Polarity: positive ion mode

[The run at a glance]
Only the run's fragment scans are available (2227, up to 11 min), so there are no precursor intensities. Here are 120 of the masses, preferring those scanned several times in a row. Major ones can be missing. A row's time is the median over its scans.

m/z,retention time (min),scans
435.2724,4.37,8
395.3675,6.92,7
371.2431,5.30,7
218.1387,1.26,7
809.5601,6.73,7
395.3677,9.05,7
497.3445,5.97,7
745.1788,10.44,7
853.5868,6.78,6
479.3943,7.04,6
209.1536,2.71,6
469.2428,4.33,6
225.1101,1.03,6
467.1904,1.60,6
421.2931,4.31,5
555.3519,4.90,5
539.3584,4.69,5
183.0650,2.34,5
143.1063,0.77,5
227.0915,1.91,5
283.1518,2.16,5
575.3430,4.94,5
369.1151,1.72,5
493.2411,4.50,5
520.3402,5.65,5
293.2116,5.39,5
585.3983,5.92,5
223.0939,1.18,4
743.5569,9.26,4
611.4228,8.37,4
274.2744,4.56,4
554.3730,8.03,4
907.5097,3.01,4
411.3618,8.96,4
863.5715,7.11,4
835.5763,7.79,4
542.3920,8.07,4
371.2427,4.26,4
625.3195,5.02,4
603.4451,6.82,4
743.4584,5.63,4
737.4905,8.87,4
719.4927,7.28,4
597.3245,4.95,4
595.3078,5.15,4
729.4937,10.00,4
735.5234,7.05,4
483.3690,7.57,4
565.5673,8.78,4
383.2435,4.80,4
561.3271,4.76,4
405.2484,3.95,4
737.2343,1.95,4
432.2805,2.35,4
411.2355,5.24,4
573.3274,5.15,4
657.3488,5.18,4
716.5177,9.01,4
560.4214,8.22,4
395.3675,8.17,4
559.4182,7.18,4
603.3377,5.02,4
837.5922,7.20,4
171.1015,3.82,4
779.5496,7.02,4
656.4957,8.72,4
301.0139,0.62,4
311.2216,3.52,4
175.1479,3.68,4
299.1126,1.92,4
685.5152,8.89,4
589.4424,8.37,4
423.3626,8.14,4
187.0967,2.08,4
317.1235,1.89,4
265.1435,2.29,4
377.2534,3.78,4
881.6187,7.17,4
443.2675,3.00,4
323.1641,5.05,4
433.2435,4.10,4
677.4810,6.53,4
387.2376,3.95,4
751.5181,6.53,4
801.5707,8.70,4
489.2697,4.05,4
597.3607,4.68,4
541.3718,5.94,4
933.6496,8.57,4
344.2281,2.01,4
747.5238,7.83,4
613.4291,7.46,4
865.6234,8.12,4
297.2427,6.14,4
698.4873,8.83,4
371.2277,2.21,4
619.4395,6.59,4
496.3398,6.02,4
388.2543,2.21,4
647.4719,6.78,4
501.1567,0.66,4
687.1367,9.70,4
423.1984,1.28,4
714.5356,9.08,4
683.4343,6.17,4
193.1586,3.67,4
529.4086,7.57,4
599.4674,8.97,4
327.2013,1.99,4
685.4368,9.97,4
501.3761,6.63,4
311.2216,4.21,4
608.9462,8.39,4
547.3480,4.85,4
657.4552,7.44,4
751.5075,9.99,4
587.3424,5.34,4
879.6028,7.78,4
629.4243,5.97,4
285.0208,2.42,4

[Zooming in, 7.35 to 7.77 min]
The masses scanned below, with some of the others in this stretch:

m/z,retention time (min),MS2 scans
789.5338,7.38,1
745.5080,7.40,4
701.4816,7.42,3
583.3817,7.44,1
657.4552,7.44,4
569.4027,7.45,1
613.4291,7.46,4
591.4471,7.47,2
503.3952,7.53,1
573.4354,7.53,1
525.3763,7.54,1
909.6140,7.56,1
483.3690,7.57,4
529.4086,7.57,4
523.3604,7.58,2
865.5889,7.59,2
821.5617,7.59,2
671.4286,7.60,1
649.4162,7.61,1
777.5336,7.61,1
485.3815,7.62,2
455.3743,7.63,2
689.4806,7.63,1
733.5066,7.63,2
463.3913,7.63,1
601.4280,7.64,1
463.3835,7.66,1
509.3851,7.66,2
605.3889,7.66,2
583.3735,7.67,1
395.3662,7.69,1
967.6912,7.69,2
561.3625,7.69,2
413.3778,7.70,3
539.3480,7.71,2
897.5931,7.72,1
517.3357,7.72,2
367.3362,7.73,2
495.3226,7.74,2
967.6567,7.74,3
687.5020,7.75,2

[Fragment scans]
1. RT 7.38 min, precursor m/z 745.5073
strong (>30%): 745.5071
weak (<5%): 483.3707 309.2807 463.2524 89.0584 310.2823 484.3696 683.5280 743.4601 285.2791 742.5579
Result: Best ion formula, uncertain: C38H74NaO12+. A better scan would help confirm this.

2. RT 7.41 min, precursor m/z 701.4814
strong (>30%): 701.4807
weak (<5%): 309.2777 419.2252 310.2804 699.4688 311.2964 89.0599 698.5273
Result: Tentatively CCCCCCCCC=CCCCCCCCC(=O)OCCOCCOCCOCCOCCOCCOCCOCCOCCO or a related isomer (C36H70O11, [M+Na]+). Estimated probability 0.63.
Assigned peaks:
701.4807 C36H70NaO11+ (precursor)
309.2777 C20H37O2+
89.0599 C4H9O2+

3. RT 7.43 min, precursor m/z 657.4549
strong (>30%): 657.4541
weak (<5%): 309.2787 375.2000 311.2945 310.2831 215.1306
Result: Tentatively CCCCCCCCC=CCCCCCCCC(=O)OCCOCCOCCOCCOCCOCCOCCOCCO or a related isomer (C34H66O10, [M+Na]+). Estimated probability 0.67. Likely class: Fatty Acyls.
Assigned peaks:
657.4541 C34H66NaO10+ (precursor)
375.2000 C18H31O8+
311.2945 C20H39O2+
309.2787 C20H37O2+

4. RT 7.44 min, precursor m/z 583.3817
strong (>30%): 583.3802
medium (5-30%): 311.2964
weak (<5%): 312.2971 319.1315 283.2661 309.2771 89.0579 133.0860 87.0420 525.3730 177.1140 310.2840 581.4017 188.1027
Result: Best ion formula, uncertain: C30H56NaO9+. The call may need more than this one scan.

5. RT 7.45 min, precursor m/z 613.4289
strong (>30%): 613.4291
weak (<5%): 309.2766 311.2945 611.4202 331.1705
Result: Likely formula C32H62O9 ([M+Na]+, ion C32H62NaO9+). Estimated probability 0.77. Likely class: Fatty Acyls.
Assigned peaks:
613.4291 C32H62NaO9+ (precursor)
311.2945 C20H39O2+
309.2766 C18H38NaO2+
Structure candidates for C32H62O9 [M+Na]+, most likely first:
0.22 CCCCCCCCC=CCCCCCCCC(=O)OCCOCCOCCOCCOCCOCCOCCO (in silico)
0.78 other

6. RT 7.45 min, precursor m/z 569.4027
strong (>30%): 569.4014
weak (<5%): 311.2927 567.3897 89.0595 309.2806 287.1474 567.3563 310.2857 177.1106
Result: Best ion formula, uncertain: C30H58NaO8+. Estimated probability 0.57.
Assigned peaks:
569.4014 C30H58NaO8+ (precursor)
311.2927 C20H39O2+
287.1474 C14H23O6+
Structure candidates for C30H58O8 [M+Na]+, most likely first:
0.38 CCCCCCCCC=CCCCCCCCC(=O)OCCOCCOCCOCCOCCOCCO
0.62 other

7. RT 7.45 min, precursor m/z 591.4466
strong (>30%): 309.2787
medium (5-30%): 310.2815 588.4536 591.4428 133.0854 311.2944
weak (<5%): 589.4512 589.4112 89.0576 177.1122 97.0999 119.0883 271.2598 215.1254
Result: Appears at about the same time as scan 5, and the two masses fit one molecule, C32H62O9, as [M+Na]+ there and [M+H]+ here. So this ion is probably C32H63O9+.
Assigned peaks:
591.4428 C32H63O9+ (precursor)
311.2944 C20H39O2+
309.2787 C20H37O2+
Structure candidates for C32H62O9 [M+H]+, most likely first:
0.18 CCCCCCCCC=CCCCCCCCC(=O)OCCOCCOCCOCCOCCOCCOCCO (in silico)
0.82 other

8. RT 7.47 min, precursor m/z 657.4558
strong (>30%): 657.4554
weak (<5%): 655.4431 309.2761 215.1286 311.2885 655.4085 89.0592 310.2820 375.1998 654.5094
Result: Best ion formula, uncertain: C34H66NaO10+. A better scan would help confirm this.

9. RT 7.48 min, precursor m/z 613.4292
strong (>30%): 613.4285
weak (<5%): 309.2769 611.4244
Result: Likely formula C32H62O9 ([M+Na]+, ion C32H62NaO9+). Estimated probability 0.84. Likely class: Fatty Acyls. A better scan would help confirm this.
Assigned peaks:
309.2769 C20H37O2+
Structure candidates for C32H62O9 [M+Na]+, most likely first:
0.16 CCCCCCCCC=CCCCCCCCC(=O)OCCOCCOCCOCCOCCOCCOCCO (in silico)
0.84 other

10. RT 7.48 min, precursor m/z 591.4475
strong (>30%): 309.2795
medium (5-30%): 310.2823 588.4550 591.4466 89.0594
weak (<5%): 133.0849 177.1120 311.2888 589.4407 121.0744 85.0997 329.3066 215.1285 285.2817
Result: Appears at about the same time as scan 5, and together they fit one molecule, C32H62O9, as [M+Na]+ there and [M+H]+ here. So this ion is probably C32H63O9+.

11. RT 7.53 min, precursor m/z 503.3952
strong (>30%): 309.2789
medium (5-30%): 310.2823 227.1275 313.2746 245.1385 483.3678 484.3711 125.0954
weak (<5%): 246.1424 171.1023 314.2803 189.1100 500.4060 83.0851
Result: Likely formula C28H54O7 ([M+H]+, ion C28H55O7+). Estimated probability 0.83.
Assigned peaks:
309.2789 C20H37O2+ loss of C8H18O5
245.1385 C12H21O5+
227.1275 C12H19O4+
125.0954 C8H13O+

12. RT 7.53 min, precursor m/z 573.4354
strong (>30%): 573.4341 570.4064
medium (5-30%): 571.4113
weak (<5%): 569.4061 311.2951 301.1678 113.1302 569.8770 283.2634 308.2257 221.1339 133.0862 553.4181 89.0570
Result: Best ion formula, uncertain: C32H61O8+. A better scan would help confirm this.

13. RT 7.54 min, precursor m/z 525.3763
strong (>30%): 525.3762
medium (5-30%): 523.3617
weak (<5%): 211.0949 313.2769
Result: Appears at about the same time as scan 11, and the two masses fit one molecule, C28H54O7, as [M+H]+ there and [M+Na]+ here. So this ion is probably C28H54NaO7+.

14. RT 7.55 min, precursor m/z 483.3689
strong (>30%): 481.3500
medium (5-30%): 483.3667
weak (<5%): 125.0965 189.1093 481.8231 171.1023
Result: Best ion formula, uncertain: C28H51O6+. A better scan would help confirm this.

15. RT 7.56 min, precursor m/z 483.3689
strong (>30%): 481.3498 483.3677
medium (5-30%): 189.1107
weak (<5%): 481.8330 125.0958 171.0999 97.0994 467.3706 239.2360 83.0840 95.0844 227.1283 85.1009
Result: Best ion formula, uncertain: C28H51O6+. A better scan would help confirm this.

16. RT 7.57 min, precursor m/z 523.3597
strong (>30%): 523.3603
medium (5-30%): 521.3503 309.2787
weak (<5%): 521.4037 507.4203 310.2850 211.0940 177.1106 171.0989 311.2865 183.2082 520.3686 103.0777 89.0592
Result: Best ion formula, uncertain: C28H52NaO7+. A better scan would help confirm this.

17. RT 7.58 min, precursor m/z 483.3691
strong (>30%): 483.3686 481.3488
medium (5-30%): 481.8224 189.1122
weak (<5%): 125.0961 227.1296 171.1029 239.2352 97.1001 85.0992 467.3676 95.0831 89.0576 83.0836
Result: Best ion formula, uncertain: C28H51O6+. A better scan would help confirm this.

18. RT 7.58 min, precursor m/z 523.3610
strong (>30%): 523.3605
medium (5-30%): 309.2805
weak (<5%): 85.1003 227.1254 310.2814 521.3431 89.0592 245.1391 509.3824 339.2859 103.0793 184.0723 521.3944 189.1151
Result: Best ion formula, uncertain: C28H52NaO7+. A better scan would help confirm this.

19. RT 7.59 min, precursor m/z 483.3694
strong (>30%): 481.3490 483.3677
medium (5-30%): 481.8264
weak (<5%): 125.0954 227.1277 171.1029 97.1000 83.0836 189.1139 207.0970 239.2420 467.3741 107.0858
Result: Best ion formula, uncertain: C28H51O6+. A better scan would help confirm this.

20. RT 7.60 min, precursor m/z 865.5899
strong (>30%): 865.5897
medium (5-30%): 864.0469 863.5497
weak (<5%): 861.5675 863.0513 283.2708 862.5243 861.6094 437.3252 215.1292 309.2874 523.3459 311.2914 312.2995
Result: No annotation.

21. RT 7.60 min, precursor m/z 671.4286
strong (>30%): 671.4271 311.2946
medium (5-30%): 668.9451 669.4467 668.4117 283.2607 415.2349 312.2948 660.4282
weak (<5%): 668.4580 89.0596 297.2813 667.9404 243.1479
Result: Small ions: 89.0596 C4H9O2+.

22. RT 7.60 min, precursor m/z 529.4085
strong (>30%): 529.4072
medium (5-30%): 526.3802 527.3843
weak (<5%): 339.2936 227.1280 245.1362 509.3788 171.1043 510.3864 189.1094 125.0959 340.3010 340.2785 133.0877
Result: Best ion formula, uncertain: C28H58NaO7+. Another ion of the same compound would help confirm this.

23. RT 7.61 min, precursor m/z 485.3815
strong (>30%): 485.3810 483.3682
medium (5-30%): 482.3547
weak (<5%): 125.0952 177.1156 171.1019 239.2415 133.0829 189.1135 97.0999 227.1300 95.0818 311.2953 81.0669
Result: Best ion formula, uncertain: C26H54NaO6+. A better scan would help confirm this.

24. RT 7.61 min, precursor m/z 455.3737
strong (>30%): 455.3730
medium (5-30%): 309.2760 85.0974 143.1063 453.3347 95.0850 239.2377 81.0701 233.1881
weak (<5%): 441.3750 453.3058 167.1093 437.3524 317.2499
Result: Small ions: 143.1063 C8H15O2+, 95.0850 C7H11+, 81.0701 C6H9+.

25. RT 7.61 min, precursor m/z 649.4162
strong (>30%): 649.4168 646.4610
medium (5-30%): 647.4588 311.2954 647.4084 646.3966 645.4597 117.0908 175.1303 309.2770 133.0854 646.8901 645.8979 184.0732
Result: Small ions: 133.0854 C6H13O3+, 117.0908 C6H13O2+.

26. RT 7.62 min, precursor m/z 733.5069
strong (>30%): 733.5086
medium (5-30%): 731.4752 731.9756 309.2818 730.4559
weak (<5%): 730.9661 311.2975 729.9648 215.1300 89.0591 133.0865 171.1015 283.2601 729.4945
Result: Small ions: 171.1015 C9H15O3+, 89.0591 C4H9O2+.

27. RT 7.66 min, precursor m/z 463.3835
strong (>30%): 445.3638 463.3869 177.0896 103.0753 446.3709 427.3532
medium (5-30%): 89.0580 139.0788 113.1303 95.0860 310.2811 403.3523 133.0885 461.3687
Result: Small ions: 103.0753 C5H11O2+.

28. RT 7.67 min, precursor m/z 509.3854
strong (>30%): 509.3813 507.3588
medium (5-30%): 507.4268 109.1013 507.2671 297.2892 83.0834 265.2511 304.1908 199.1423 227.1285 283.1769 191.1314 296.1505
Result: Small ions: 109.1013 C8H13+.

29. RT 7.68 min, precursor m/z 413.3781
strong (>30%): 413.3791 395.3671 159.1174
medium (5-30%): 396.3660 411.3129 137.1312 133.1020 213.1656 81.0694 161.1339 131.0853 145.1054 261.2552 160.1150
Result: The ion is C29H49O+. Estimated probability 0.99. Likely class: Steroids and steroid derivatives.
Assigned peaks:
413.3791 C29H49O+ (precursor)
395.3671 C29H47+ loss of H2O
159.1174 C12H15+
137.1312 C10H17+
131.0853 C10H11+
81.0694 C6H9+
Structure candidates for C29H48O [M+H]+, most likely first:
0.08 CCC(CCC(C)C1CCC2C3CC=C4CCCC(O)C4(C)C3CCC12C)=C(C)C
0.04 CC(C)C(C)C1CC1C(C)C1CCC2C3CC=C4CC(O)CCC4(C)C3CCC12C
0.88 other

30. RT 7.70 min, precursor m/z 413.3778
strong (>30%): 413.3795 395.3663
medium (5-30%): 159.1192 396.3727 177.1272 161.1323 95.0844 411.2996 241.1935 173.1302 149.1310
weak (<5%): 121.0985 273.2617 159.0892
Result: Precursor loses H2O to 395.3663. Candidate ion formulas, none certain: C29H49O+ 0.90. If C29H49O+: assigned ions: 395.3663 C29H47+, 241.1935 C18H25+, 177.1272 C12H17O+, 161.1323 C12H17+, 95.0844 C7H11+.

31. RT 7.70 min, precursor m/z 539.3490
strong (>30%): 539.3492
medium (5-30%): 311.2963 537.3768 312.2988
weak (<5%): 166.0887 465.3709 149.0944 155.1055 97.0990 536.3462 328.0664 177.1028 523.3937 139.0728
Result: No annotation.

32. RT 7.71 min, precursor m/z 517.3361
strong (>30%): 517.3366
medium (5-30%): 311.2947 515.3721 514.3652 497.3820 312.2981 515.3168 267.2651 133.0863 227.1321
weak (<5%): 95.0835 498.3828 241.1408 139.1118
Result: Best ion formula, uncertain: C27H49O9+. A better scan would help confirm this.

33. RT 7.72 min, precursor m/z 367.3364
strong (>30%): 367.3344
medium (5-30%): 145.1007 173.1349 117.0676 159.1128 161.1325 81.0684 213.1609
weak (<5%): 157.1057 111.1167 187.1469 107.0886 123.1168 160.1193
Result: Best ion formula, uncertain: C27H43+.

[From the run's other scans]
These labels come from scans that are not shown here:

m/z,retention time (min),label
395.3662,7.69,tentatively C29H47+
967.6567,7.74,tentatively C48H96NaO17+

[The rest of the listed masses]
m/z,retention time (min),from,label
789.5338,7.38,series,"probably a PEG-type polymer or detergent, one of a series with steps of C2H4O"
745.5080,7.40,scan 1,"tentatively C38H74NaO12+, in a PEG-type series, so probably a contaminant"
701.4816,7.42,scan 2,"tentatively CCCCCCCCC=CCCCCCCCC(=O)OCCOCCOCCOCCOCCOCCOCCOCCOCCO or an isomer, C36H70O11 [M+Na]+, usually a lab contaminant"
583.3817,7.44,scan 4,tentatively C30H56NaO9+
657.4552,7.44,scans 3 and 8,"tentatively CCCCCCCCC=CCCCCCCCC(=O)OCCOCCOCCOCCOCCOCCOCCOCCO or an isomer, C34H66O10 [M+Na]+, usually a lab contaminant"
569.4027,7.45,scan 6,"tentatively C30H58NaO8+, in a PEG-type series, so probably a contaminant"
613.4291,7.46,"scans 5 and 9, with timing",probably [M+Na]+ of the molecule that gives 591.4471 (C32H62O9)
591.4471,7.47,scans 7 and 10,probably C32H62O9 [M+H]+
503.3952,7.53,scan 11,probably C28H54O7 [M+H]+
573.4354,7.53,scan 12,tentatively C32H61O8+
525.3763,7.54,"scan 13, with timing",probably [M+Na]+ of the molecule that gives 503.3952 (C28H54O7)
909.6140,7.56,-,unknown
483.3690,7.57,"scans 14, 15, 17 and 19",tentatively C28H51O6+
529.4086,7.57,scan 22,tentatively C28H58NaO7+
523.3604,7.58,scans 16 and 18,tentatively C28H52NaO7+
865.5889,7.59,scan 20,unknown
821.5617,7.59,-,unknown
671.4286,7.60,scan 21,unknown
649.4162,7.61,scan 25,unknown
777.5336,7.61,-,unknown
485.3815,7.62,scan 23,tentatively C26H54NaO6+
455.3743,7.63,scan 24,unknown
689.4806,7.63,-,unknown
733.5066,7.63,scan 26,unknown
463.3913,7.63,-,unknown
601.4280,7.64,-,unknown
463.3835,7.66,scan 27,unknown
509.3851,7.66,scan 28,unknown
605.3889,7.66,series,"probably a PEG-type polymer or detergent, one of a series with steps of C2H4O"
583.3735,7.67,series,"probably a PEG-type polymer or detergent, one of a series with steps of C2H4O"
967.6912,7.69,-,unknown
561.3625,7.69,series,"probably a PEG-type polymer or detergent, one of a series with steps of C2H4O"
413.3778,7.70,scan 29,C29H49O+
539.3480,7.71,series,"probably a PEG-type polymer or detergent, one of a series with steps of C2H4O"
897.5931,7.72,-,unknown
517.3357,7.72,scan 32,"tentatively C27H49O9+, in a PEG-type series, so probably a contaminant"
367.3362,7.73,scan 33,tentatively C27H43+
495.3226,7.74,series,"probably a PEG-type polymer or detergent, one of a series with steps of C2H4O"
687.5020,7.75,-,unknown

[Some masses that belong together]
- At 7.47 min, 2 masses probably come from one molecule, C32H62O9: 591.4471 [M+H]+ and 613.4291 [M+Na]+.
- At 7.53 min, 2 masses probably come from one molecule, C28H54O7: 503.3952 [M+H]+ and 525.3763 [M+Na]+.